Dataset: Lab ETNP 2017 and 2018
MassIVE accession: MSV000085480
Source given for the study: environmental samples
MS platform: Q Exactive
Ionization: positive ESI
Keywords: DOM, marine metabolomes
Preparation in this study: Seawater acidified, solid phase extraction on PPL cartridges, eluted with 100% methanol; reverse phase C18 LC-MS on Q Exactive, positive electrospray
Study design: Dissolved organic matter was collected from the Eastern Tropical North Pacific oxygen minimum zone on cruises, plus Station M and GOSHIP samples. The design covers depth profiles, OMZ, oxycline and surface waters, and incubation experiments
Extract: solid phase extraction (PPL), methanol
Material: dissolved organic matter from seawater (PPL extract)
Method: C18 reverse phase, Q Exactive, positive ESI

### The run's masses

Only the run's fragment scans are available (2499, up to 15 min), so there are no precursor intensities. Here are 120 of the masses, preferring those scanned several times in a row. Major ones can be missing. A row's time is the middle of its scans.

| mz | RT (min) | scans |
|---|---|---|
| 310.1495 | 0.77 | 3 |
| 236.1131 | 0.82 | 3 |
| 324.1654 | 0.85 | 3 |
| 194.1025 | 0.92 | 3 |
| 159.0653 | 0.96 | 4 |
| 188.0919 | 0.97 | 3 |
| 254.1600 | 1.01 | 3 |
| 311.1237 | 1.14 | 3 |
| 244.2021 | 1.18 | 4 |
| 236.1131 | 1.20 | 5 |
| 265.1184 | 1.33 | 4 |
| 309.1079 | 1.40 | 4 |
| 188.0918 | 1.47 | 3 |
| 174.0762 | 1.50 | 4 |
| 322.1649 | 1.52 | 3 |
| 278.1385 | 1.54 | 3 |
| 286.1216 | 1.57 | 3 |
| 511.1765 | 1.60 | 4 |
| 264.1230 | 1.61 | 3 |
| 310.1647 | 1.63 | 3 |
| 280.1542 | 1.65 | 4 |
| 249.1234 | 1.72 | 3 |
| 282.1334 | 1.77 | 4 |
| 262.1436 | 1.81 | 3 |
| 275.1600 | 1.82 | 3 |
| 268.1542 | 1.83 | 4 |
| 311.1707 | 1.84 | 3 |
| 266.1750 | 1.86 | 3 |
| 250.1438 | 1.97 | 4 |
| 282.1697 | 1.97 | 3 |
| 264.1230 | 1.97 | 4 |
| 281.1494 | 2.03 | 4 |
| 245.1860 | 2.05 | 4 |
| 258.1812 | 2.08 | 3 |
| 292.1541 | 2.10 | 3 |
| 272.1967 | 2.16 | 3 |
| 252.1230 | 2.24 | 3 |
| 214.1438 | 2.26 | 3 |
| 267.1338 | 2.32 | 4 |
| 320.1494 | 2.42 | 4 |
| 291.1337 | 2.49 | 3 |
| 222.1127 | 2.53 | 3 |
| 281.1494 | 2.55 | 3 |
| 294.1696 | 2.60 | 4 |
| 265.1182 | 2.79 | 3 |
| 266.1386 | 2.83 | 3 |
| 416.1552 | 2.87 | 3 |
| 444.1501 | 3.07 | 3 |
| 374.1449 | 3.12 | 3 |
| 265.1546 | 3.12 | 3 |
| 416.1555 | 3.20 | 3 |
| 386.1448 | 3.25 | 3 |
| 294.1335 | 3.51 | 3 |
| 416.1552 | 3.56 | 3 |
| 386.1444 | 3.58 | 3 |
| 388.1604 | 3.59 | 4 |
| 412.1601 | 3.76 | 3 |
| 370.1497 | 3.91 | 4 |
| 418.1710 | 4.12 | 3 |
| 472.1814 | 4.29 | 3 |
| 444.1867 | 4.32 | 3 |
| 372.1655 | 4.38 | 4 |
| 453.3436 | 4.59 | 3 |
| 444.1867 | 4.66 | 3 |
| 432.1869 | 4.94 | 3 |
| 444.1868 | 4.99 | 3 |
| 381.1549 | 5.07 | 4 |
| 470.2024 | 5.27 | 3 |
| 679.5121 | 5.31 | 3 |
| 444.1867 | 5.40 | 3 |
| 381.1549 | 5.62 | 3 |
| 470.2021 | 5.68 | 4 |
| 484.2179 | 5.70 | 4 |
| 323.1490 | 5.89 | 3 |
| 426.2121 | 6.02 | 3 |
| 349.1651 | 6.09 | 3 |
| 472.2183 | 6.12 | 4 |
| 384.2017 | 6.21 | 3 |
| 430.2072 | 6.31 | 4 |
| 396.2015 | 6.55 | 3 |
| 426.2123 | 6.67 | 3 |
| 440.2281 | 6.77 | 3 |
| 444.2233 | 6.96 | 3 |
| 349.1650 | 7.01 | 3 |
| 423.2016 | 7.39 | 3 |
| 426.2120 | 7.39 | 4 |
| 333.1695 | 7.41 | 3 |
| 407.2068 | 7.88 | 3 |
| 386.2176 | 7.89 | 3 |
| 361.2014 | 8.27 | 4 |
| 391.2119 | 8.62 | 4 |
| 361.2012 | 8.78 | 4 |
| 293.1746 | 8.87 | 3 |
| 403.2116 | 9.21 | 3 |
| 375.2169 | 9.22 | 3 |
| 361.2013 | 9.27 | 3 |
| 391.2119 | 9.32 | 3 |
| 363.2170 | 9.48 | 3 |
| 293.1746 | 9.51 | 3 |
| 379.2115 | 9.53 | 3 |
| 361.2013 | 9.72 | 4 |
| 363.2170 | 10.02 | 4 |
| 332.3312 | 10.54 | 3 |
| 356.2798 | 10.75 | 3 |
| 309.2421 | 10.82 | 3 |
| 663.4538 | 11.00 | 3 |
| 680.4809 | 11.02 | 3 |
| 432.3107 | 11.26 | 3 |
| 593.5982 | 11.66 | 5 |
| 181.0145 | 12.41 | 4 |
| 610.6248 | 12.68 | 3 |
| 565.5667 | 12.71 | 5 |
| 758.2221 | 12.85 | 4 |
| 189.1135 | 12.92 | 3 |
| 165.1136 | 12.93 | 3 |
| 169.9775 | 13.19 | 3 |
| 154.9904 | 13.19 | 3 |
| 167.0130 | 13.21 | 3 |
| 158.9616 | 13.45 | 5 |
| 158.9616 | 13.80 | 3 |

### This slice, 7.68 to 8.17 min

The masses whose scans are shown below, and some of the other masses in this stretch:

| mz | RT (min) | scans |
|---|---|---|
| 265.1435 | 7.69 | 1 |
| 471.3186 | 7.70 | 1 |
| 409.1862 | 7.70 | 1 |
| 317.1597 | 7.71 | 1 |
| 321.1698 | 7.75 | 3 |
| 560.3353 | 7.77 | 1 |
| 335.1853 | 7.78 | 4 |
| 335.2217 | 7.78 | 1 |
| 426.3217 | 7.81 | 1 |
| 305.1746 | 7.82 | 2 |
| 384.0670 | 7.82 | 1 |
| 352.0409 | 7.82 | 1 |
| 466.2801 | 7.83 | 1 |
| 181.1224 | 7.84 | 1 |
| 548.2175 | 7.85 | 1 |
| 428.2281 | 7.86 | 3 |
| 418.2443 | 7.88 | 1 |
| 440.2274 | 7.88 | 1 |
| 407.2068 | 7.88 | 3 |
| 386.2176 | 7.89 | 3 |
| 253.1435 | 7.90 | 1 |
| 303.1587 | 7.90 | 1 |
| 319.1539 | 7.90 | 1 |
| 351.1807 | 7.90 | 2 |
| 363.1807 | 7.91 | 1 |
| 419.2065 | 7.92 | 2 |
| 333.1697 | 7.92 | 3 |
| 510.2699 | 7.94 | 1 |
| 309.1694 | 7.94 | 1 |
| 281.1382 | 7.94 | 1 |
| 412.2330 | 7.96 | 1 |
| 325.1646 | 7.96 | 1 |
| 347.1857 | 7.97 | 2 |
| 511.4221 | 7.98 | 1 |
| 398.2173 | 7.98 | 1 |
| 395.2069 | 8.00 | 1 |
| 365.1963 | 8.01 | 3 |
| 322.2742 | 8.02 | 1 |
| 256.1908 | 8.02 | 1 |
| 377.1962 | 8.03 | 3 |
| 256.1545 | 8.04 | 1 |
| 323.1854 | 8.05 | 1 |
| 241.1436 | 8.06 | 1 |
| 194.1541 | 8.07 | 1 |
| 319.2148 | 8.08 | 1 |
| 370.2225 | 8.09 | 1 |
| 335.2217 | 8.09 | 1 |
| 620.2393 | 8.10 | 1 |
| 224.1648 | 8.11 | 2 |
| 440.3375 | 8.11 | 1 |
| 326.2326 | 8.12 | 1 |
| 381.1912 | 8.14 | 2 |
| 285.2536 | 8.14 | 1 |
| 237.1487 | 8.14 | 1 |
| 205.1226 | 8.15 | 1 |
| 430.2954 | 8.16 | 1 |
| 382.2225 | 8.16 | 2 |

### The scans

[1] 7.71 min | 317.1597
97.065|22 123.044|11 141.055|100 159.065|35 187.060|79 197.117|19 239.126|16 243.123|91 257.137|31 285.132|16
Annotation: Likely formula C15H24O7 ([M+H]+, ion C15H25O7+). Confidence 0.90.
Peaks:
257.137: C13H21O5+ (C2H4O2 lost)
243.123: C12H19O5+ (C3H6O2 lost)
197.117: C11H17O3+
187.060: C8H11O5+
159.065: C7H11O4+
141.055: C7H9O3+
123.044: C7H7O2+
97.065: C6H9O+

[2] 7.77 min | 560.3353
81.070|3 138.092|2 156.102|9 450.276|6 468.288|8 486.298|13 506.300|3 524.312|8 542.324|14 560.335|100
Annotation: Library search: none. Formula candidates: C28H51NO8P+ 0.85. If right, neutral C28H50NO8P, [M+H]+. Under C28H51NO8P+: assigned ions: 542.324 C28H49NO7P+, 524.312 C28H47NO6P+, 486.298 C25H45NO6P+, 468.288 C25H43NO5P+, 450.276 C25H41NO4P+, 156.102 C8H14NO2+, 138.092 C8H12NO+, 81.070 C6H9+. Neutral losses: H2O to 542.324, 2 H2O to 524.312.

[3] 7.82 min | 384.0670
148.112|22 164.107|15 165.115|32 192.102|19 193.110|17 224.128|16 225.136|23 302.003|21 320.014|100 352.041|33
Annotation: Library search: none. Formula: undetermined. Neutral losses: CH4O to 352.041. Small ions: 164.107 C10H14NO+, 148.112 C10H14N+.

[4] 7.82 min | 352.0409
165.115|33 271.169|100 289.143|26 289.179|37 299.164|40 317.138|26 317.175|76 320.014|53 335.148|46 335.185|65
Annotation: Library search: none. Formula: undetermined. Neutral losses: CH4O to 320.014.

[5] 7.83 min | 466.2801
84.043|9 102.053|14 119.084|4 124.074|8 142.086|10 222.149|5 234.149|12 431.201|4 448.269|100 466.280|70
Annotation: Best ion formula, uncertain: C25H40NO7+. This scan alone may not settle the call. Confidence 0.69.
Peaks:
466.280: precursor
448.269: C25H38NO6+ (H2O lost)
234.149: C14H20NO2+
222.149: C13H20NO2+
142.086: C7H12NO2+

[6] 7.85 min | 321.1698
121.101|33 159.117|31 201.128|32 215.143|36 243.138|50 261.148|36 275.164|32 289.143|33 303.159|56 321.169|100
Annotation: Likely formula C18H24O5 ([M+H]+, ion C18H25O5+). Confidence 0.87.
Peaks:
321.169: precursor
303.159: C18H23O4+ (H2O lost)
289.143: C17H21O4+ (CH4O lost)
275.164: C17H23O3+ (CH2O2 lost)
261.148: C16H21O3+ (C2H4O2 lost)
243.138: C16H19O2+ (C2H6O3 lost)
215.143: C15H19O+
201.128: C14H17O+
159.117: C12H15+
121.101: C9H13+

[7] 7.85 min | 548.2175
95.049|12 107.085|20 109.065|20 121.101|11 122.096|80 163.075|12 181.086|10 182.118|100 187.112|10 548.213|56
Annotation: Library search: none. Formula candidates: C20H38NO16+ 0.55; C24H40NO9P2+ 0.36. Under C20H38NO16+: peaks explained: 187.112 C13H15O+, 182.118 C10H16NO2+, 181.086 C10H13O3+, 163.075 C10H11O2+, 122.096 C8H12N+, 121.101 C9H13+, 109.065 C7H9O+, 107.085 C8H11+, 95.049 C6H7O+.

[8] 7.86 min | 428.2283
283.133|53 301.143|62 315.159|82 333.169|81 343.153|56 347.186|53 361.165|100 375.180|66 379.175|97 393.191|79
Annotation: Likely formula C21H30O8 ([M+NH4]+, ion C21H34NO8+). Confidence 0.96.
Peaks:
393.191: C21H29O7+ (H2O + NH3 lost)
379.175: C20H27O7+
375.180: C21H27O6+ (2 H2O + NH3 lost)
361.165: C20H25O6+
347.186: C20H27O5+
343.153: C20H23O5+
333.169: C19H25O5+
315.159: C19H23O4+
301.143: C18H21O4+
283.133: C18H19O3+

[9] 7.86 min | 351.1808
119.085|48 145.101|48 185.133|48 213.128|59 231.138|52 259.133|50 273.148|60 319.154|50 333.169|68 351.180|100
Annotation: The ion is C19H27O6+. Confidence 1.00.
Peaks:
351.180: precursor
333.169: C19H25O5+ (H2O lost)
319.154: C18H23O5+ (CH4O lost)
273.148: C17H21O3+ (C2H6O3 lost)
259.133: C16H19O3+ (C3H8O3 lost)
231.138: C15H19O2+
213.128: C15H17O+
185.133: C14H17+
119.085: C9H11+

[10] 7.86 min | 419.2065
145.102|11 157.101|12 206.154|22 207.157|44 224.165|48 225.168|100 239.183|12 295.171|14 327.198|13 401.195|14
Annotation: The ion is C23H31O7+.

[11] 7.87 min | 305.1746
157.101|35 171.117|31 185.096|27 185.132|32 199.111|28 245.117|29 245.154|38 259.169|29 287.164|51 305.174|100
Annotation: The ion is C18H25O4+. Confidence 1.00.
Peaks:
305.174: precursor
287.164: C18H23O3+ (H2O lost)
259.169: C17H23O2+ (CH2O2 lost)
245.154: C16H21O2+ (C2H4O2 lost)
245.117: C15H17O3+ (C3H8O lost)
199.111: C14H15O+
185.132: C14H17+
185.096: C13H13O+
171.117: C13H15+
157.101: C12H13+

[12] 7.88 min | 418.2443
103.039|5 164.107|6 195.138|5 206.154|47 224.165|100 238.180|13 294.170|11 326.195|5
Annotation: Best ion formula, uncertain: C20H36NO8+. Confidence 0.74.
Peaks:
326.195: C17H28NO5+ (C3H8O3 lost)
238.180: C14H24NO2+
224.165: C13H22NO2+
206.154: C13H20NO+
195.138: C12H19O2+
164.107: C10H14NO+
103.039: C4H7O3+

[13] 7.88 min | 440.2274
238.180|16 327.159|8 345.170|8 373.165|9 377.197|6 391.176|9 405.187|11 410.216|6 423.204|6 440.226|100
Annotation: Best ion formula, uncertain: C20H35NNaO8+. This ion alone may not settle the call. Confidence 0.64.
Peaks:
440.226: precursor
410.216: C19H33NNaO7+ (CH2O lost)
345.170: C20H25O5+
238.180: C14H24NO2+

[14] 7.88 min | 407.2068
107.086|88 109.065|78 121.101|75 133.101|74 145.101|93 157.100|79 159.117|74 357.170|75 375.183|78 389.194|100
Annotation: Likely formula C22H30O7 ([M+H]+, ion C22H31O7+). Confidence 0.90. Likely class: Prenol lipids.
Peaks:
357.170: C21H25O5+
159.117: C12H15+
157.100: C12H13+
121.101: C9H13+
109.065: C7H9O+
107.086: C8H11+

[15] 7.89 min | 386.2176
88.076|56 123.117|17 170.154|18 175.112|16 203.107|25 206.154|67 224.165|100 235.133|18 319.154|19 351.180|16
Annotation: The ion is C19H32NO7+. Confidence 0.97.
Peaks:
351.180: C19H27O6+ (H2O + NH3 lost)
319.154: C18H23O5+
235.133: C14H19O3+
224.165: C13H22NO2+
206.154: C13H20NO+
203.107: C13H15O2+
175.112: C12H15O+
170.154: C10H20NO+
123.117: C9H15+
88.076: C4H10NO+

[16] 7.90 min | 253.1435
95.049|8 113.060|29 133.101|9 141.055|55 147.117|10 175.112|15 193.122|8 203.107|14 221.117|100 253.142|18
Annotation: Likely formula C14H20O4 ([M+H]+, ion C14H21O4+). This scan alone may not settle the call. Confidence 0.87.
Peaks:
253.142: precursor
221.117: C13H17O3+ (CH4O lost)
203.107: C13H15O2+
193.122: C12H17O2+ (C2H4O2 lost)
175.112: C12H15O+ (C2H6O3 lost)
147.117: C11H15+
141.055: C7H9O3+
113.060: C6H9O2+
95.049: C6H7O+

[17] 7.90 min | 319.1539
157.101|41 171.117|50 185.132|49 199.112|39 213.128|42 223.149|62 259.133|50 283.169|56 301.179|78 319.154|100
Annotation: The ion is C18H23O5+. Confidence 0.91.
Peaks:
319.154: precursor
259.133: C16H19O3+ (C2H4O2 lost)
223.149: C17H19+ (CH4O5 lost)
213.128: C15H17O+
199.112: C14H15O+
185.132: C14H17+
171.117: C13H15+
157.101: C12H13+

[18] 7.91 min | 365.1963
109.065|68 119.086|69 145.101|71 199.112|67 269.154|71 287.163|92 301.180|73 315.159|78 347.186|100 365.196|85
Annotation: The ion is C20H29O6+. Confidence 1.00.
Peaks:
365.196: precursor
347.186: C20H27O5+ (H2O lost)
315.159: C19H23O4+
301.180: C19H25O3+ (CH2O2 + H2O lost)
287.163: C18H23O3+ (C2H6O3 lost)
269.154: C18H21O2+
199.112: C14H15O+
119.086: C9H11+
109.065: C7H9O+

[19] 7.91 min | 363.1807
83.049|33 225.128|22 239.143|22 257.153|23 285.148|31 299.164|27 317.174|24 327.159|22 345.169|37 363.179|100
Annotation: The ion is C20H27O6+. Confidence 1.00.
Peaks:
363.179: precursor
345.169: C20H25O5+ (H2O lost)
327.159: C20H23O4+ (2 H2O lost)
317.174: C19H25O4+ (CH2O2 lost)
299.164: C19H23O3+ (CH2O2 + H2O lost)
285.148: C18H21O3+ (C2H6O3 lost)
257.153: C17H21O2+
239.143: C17H19O+
225.128: C16H17O+
83.049: C5H7O+

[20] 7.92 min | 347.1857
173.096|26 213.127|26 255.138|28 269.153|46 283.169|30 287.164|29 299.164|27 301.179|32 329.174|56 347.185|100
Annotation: The ion is C20H27O5+. Confidence 1.00.
Peaks:
347.185: precursor
329.174: C20H25O4+ (H2O lost)
301.179: C19H25O3+ (CH2O2 lost)
299.164: C19H23O3+ (CH4O2 lost)
287.164: C18H23O3+ (C2H4O2 lost)
283.169: C19H23O2+ (CH2O2 + H2O lost)
269.153: C18H21O2+ (C2H6O3 lost)
255.138: C17H19O2+ (C3H8O3 lost)
213.127: C15H17O+
173.096: C12H13O+

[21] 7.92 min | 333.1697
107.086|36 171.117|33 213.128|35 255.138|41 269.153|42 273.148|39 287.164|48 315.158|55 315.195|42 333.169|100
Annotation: The ion is C19H25O5+. Confidence 1.00.
Peaks:
333.169: precursor
315.158: C19H23O4+ (H2O lost)
287.164: C18H23O3+ (CH2O2 lost)
273.148: C17H21O3+ (C2H4O2 lost)
269.153: C18H21O2+ (CH2O2 + H2O lost)
255.138: C17H19O2+ (C2H6O3 lost)
213.128: C15H17O+
171.117: C13H15+
107.086: C8H11+

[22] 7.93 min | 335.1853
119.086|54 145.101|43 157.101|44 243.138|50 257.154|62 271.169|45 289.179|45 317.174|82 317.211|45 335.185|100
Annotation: The ion is C19H27O5+. Confidence 1.00.
Peaks:
335.185: precursor
317.174: C19H25O4+ (H2O lost)
289.179: C18H25O3+ (CH2O2 lost)
271.169: C18H23O2+ (CH2O2 + H2O lost)
257.154: C17H21O2+ (C2H6O3 lost)
243.138: C16H19O2+ (C3H8O3 lost)
157.101: C12H13+
119.086: C9H11+

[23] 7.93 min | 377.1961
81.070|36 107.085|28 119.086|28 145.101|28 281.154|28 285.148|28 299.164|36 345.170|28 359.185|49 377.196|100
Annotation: The ion is C21H29O6+. Confidence 1.00.
Peaks:
377.196: precursor
359.185: C21H27O5+ (H2O lost)
345.170: C20H25O5+ (CH4O lost)
299.164: C19H23O3+ (C2H6O3 lost)
285.148: C18H21O3+ (C3H8O3 lost)
281.154: C19H21O2+
119.086: C9H11+
107.085: C8H11+
81.070: C6H9+

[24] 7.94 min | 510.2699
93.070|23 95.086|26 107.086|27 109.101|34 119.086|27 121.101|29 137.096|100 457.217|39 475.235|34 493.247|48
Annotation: Likely formula C26H36O9 ([M+NH4]+, ion C26H40NO9+). Confidence 0.98.
Peaks:
137.096: C9H13O+
121.101: C9H13+
119.086: C9H11+
109.101: C8H13+
107.086: C8H11+
95.086: C7H11+
93.070: C7H9+

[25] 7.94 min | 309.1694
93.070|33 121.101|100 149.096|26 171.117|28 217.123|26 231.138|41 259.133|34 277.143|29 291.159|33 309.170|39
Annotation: The ion is C17H25O5+. Confidence 1.00.
Peaks:
309.170: precursor
291.159: C17H23O4+ (H2O lost)
277.143: C16H21O4+ (CH4O lost)
259.133: C16H19O3+
231.138: C15H19O2+ (C2H6O3 lost)
217.123: C14H17O2+ (C3H8O3 lost)
171.117: C13H15+
149.096: C10H13O+
121.101: C9H13+
93.070: C7H9+

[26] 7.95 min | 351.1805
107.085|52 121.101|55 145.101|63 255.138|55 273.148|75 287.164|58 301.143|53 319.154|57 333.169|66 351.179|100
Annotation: The ion is C19H27O6+. Confidence 1.00.
Peaks:
351.179: precursor
333.169: C19H25O5+ (H2O lost)
319.154: C18H23O5+ (CH4O lost)
301.143: C18H21O4+
287.164: C18H23O3+ (CH2O2 + H2O lost)
273.148: C17H21O3+ (C2H6O3 lost)
255.138: C17H19O2+
121.101: C9H13+
107.085: C8H11+

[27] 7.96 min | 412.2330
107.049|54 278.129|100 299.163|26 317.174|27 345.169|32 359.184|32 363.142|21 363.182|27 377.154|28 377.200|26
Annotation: Best ion formula, uncertain: C21H34NO7+.

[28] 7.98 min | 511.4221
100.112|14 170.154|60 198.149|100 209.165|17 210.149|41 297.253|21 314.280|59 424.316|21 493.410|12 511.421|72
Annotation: Likely formula C28H54N4O4 ([M+H]+, ion C28H55N4O4+). Confidence 0.94.
Peaks:
511.421: precursor
493.410: C28H53N4O3+ (H2O lost)
424.316: C23H42N3O4+ (C5H13N lost)
314.280: C17H36N3O2+
297.253: C17H33N2O2+
210.149: C12H20NO2+
209.165: C12H21N2O+
198.149: C11H20NO2+
170.154: C10H20NO+
100.112: C6H14N+
Possible structures for C28H54N4O4 [M+H]+ (probability):
17% CCCCCNC(=O)CCCCC(=O)NCCCCCCNC(=O)CCCCC(=O)NCCCCC (in silico)
83% something else

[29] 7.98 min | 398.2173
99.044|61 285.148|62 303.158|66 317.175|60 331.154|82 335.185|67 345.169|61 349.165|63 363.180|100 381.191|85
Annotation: The ion is C20H32NO7+. Confidence 1.00.
Peaks:
381.191: C20H29O7+ (NH3 lost)
363.180: C20H27O6+ (H2O + NH3 lost)
349.165: C19H25O6+
345.169: C20H25O5+ (2 H2O + NH3 lost)
335.185: C19H27O5+ (CH5NO2 lost)
331.154: C19H23O5+
317.175: C19H25O4+
303.158: C18H23O4+
285.148: C18H21O3+
99.044: C5H7O2+

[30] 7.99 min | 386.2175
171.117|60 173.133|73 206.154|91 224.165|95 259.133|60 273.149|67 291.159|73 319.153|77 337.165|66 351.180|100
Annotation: The ion is C19H32NO7+. Confidence 0.99.
Peaks:
351.180: C19H27O6+ (H2O + NH3 lost)
337.165: C18H25O6+
319.153: C18H23O5+
291.159: C17H23O4+
273.149: C17H21O3+
259.133: C16H19O3+
224.165: C13H22NO2+
206.154: C13H20NO+
173.133: C13H17+
171.117: C13H15+

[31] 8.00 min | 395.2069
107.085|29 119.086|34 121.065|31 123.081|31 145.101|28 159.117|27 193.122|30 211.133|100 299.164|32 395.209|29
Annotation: Likely formula C21H30O7 ([M+H]+, ion C21H31O7+). Confidence 0.95.
Peaks:
395.209: precursor
299.164: C19H23O3+
211.133: C12H19O3+
193.122: C12H17O2+
159.117: C12H15+
123.081: C8H11O+
121.065: C8H9O+
119.086: C9H11+
107.085: C8H11+

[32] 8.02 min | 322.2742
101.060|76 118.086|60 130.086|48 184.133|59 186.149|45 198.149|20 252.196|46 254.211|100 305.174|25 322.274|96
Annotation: Likely formula C20H35NO2 ([M+H]+, ion C20H36NO2+). Confidence 0.80.
Peaks:
322.274: precursor
254.211: C15H28NO2+ (C5H8 lost)
252.196: C15H26NO2+ (C5H10 lost)
198.149: C11H20NO2+
186.149: C10H20NO2+
184.133: C10H18NO2+
130.086: C6H12NO2+
118.086: C5H12NO2+
101.060: C5H9O2+

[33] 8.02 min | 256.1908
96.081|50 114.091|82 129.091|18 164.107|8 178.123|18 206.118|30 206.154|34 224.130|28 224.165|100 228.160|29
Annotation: Likely formula C14H25NO3 ([M+H]+, ion C14H26NO3+). Confidence 0.74.
Peaks:
228.160: C12H22NO3+ (C2H4 lost)
224.165: C13H22NO2+ (CH4O lost)
206.154: C13H20NO+
178.123: C11H16NO+
129.091: C7H13O2+
114.091: C6H12NO+
96.081: C6H10N+

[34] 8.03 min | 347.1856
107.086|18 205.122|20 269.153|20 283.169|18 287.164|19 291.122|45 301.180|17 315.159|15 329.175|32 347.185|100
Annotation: The ion is C20H27O5+. Confidence 1.00.
Peaks:
347.185: precursor
329.175: C20H25O4+ (H2O lost)
315.159: C19H23O4+ (CH4O lost)
301.180: C19H25O3+ (CH2O2 lost)
291.122: C16H19O5+ (C4H8 lost)
287.164: C18H23O3+ (C2H4O2 lost)
283.169: C19H23O2+ (CH2O2 + H2O lost)
269.153: C18H21O2+ (C2H6O3 lost)
205.122: C13H17O2+
107.086: C8H11+

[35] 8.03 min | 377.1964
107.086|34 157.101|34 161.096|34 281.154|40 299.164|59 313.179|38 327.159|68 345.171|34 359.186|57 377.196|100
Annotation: The ion is C21H29O6+. Confidence 1.00. Likely class: Prenol lipids.
Peaks:
377.196: precursor
359.186: C21H27O5+ (H2O lost)
345.171: C20H25O5+ (CH4O lost)
327.159: C20H23O4+
313.179: C20H25O3+ (CH2O2 + H2O lost)
299.164: C19H23O3+ (C2H6O3 lost)
281.154: C19H21O2+
161.096: C11H13O+
157.101: C12H13+
107.086: C8H11+

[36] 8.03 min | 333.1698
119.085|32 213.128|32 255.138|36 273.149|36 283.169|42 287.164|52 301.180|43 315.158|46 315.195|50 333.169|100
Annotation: The ion is C19H25O5+. Confidence 1.00.
Peaks:
333.169: precursor
315.158: C19H23O4+ (H2O lost)
287.164: C18H23O3+ (CH2O2 lost)
273.149: C17H21O3+ (C2H4O2 lost)
255.138: C17H19O2+ (C2H6O3 lost)
213.128: C15H17O+
119.085: C9H11+

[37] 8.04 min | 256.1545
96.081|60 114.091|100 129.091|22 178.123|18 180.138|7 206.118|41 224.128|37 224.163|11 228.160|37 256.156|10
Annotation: The ion is C13H22NO4+. Confidence 1.00. Likely class: Fatty Acyls.
Peaks:
256.156: precursor
228.160: C12H22NO3+ (CO lost)
224.128: C12H18NO3+ (CH4O lost)
206.118: C12H16NO2+
180.138: C11H18NO+ (C2H4O3 lost)
178.123: C11H16NO+ (C2H6O3 lost)
129.091: C7H13O2+
114.091: C6H12NO+
96.081: C6H10N+

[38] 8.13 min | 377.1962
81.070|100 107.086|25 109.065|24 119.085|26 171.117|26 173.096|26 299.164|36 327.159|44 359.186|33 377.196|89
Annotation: The ion is C21H29O6+. Confidence 1.00.
Peaks:
377.196: precursor
359.186: C21H27O5+ (H2O lost)
327.159: C20H23O4+
299.164: C19H23O3+ (C2H6O3 lost)
173.096: C12H13O+
171.117: C13H15+
119.085: C9H11+
109.065: C7H9O+
107.086: C8H11+
81.070: C6H9+

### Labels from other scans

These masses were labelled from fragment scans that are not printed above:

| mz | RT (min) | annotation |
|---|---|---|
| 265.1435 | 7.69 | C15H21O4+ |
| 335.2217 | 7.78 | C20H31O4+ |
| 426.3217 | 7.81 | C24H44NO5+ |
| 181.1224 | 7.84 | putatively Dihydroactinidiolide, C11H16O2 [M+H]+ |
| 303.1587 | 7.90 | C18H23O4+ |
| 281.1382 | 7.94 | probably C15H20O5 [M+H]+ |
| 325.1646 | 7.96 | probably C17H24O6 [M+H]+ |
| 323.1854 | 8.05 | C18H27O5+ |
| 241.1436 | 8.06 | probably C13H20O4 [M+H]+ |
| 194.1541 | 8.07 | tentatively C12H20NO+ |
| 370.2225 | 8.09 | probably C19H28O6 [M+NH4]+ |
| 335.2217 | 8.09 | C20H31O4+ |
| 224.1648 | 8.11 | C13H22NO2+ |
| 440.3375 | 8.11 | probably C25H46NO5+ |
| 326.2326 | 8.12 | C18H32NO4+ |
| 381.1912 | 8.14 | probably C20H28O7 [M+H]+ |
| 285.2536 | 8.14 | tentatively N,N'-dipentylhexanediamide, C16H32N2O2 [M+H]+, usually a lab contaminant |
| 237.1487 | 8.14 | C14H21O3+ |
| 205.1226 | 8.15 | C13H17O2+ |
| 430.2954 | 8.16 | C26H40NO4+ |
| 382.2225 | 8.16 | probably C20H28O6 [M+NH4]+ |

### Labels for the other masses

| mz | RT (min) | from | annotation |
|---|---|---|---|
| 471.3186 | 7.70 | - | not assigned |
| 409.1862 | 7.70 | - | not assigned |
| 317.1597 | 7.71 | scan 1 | probably C15H24O7 [M+H]+ |
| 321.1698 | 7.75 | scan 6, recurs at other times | probably C18H24O5 [M+H]+ (perhaps background, or a peak's tail) |
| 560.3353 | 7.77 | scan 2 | not assigned |
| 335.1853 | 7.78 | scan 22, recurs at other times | C19H27O5+ (perhaps background, or a peak's tail) |
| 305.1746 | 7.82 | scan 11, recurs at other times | C18H25O4+ (perhaps background, or a peak's tail) |
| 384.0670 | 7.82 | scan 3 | not assigned |
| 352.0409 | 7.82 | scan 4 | not assigned |
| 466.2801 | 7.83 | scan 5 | tentatively C25H40NO7+ |
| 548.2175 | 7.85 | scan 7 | not assigned |
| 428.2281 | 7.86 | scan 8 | probably C21H30O8 [M+NH4]+ |
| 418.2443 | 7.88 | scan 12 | tentatively C20H36NO8+ |
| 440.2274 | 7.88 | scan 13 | tentatively C20H35NNaO8+ |
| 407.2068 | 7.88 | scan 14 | probably C22H30O7 [M+H]+ |
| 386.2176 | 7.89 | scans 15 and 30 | C19H32NO7+ |
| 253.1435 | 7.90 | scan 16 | probably C14H20O4 [M+H]+ |
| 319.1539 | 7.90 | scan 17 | C18H23O5+ |
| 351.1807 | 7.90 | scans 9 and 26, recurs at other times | C19H27O6+ (perhaps background, or a peak's tail) |
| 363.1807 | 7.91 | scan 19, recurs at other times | C20H27O6+ (perhaps background, or a peak's tail) |
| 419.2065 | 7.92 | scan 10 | probably C23H31O7+ |
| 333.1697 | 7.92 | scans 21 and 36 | C19H25O5+ |
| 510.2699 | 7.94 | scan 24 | probably C26H36O9 [M+NH4]+ |
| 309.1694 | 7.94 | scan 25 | C17H25O5+ |
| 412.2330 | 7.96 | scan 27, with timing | probably [M+NH4]+ of the molecule that gives 395.2069 (C21H30O7) |
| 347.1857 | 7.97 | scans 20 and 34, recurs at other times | C20H27O5+ (perhaps background, or a peak's tail) |
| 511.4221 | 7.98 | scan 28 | probably C28H54N4O4 [M+H]+ |
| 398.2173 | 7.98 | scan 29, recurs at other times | C20H32NO7+ (perhaps background, or a peak's tail) |
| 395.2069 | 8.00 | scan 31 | probably C21H30O7 [M+H]+ |
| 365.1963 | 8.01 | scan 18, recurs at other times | C20H29O6+ (perhaps background, or a peak's tail) |
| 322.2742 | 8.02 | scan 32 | probably C20H35NO2 [M+H]+ |
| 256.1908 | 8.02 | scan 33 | probably C14H25NO3 [M+H]+ |
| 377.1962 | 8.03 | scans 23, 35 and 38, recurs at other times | C21H29O6+ (perhaps background, or a peak's tail) |
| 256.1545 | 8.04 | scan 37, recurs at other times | C13H22NO4+ (perhaps background, or a peak's tail) |
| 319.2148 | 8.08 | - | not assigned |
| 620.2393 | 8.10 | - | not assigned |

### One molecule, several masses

- At 8.00 min, 2 masses probably come from one molecule, C21H30O7: 395.2069 [M+H]+ and 412.2330 [M+NH4]+.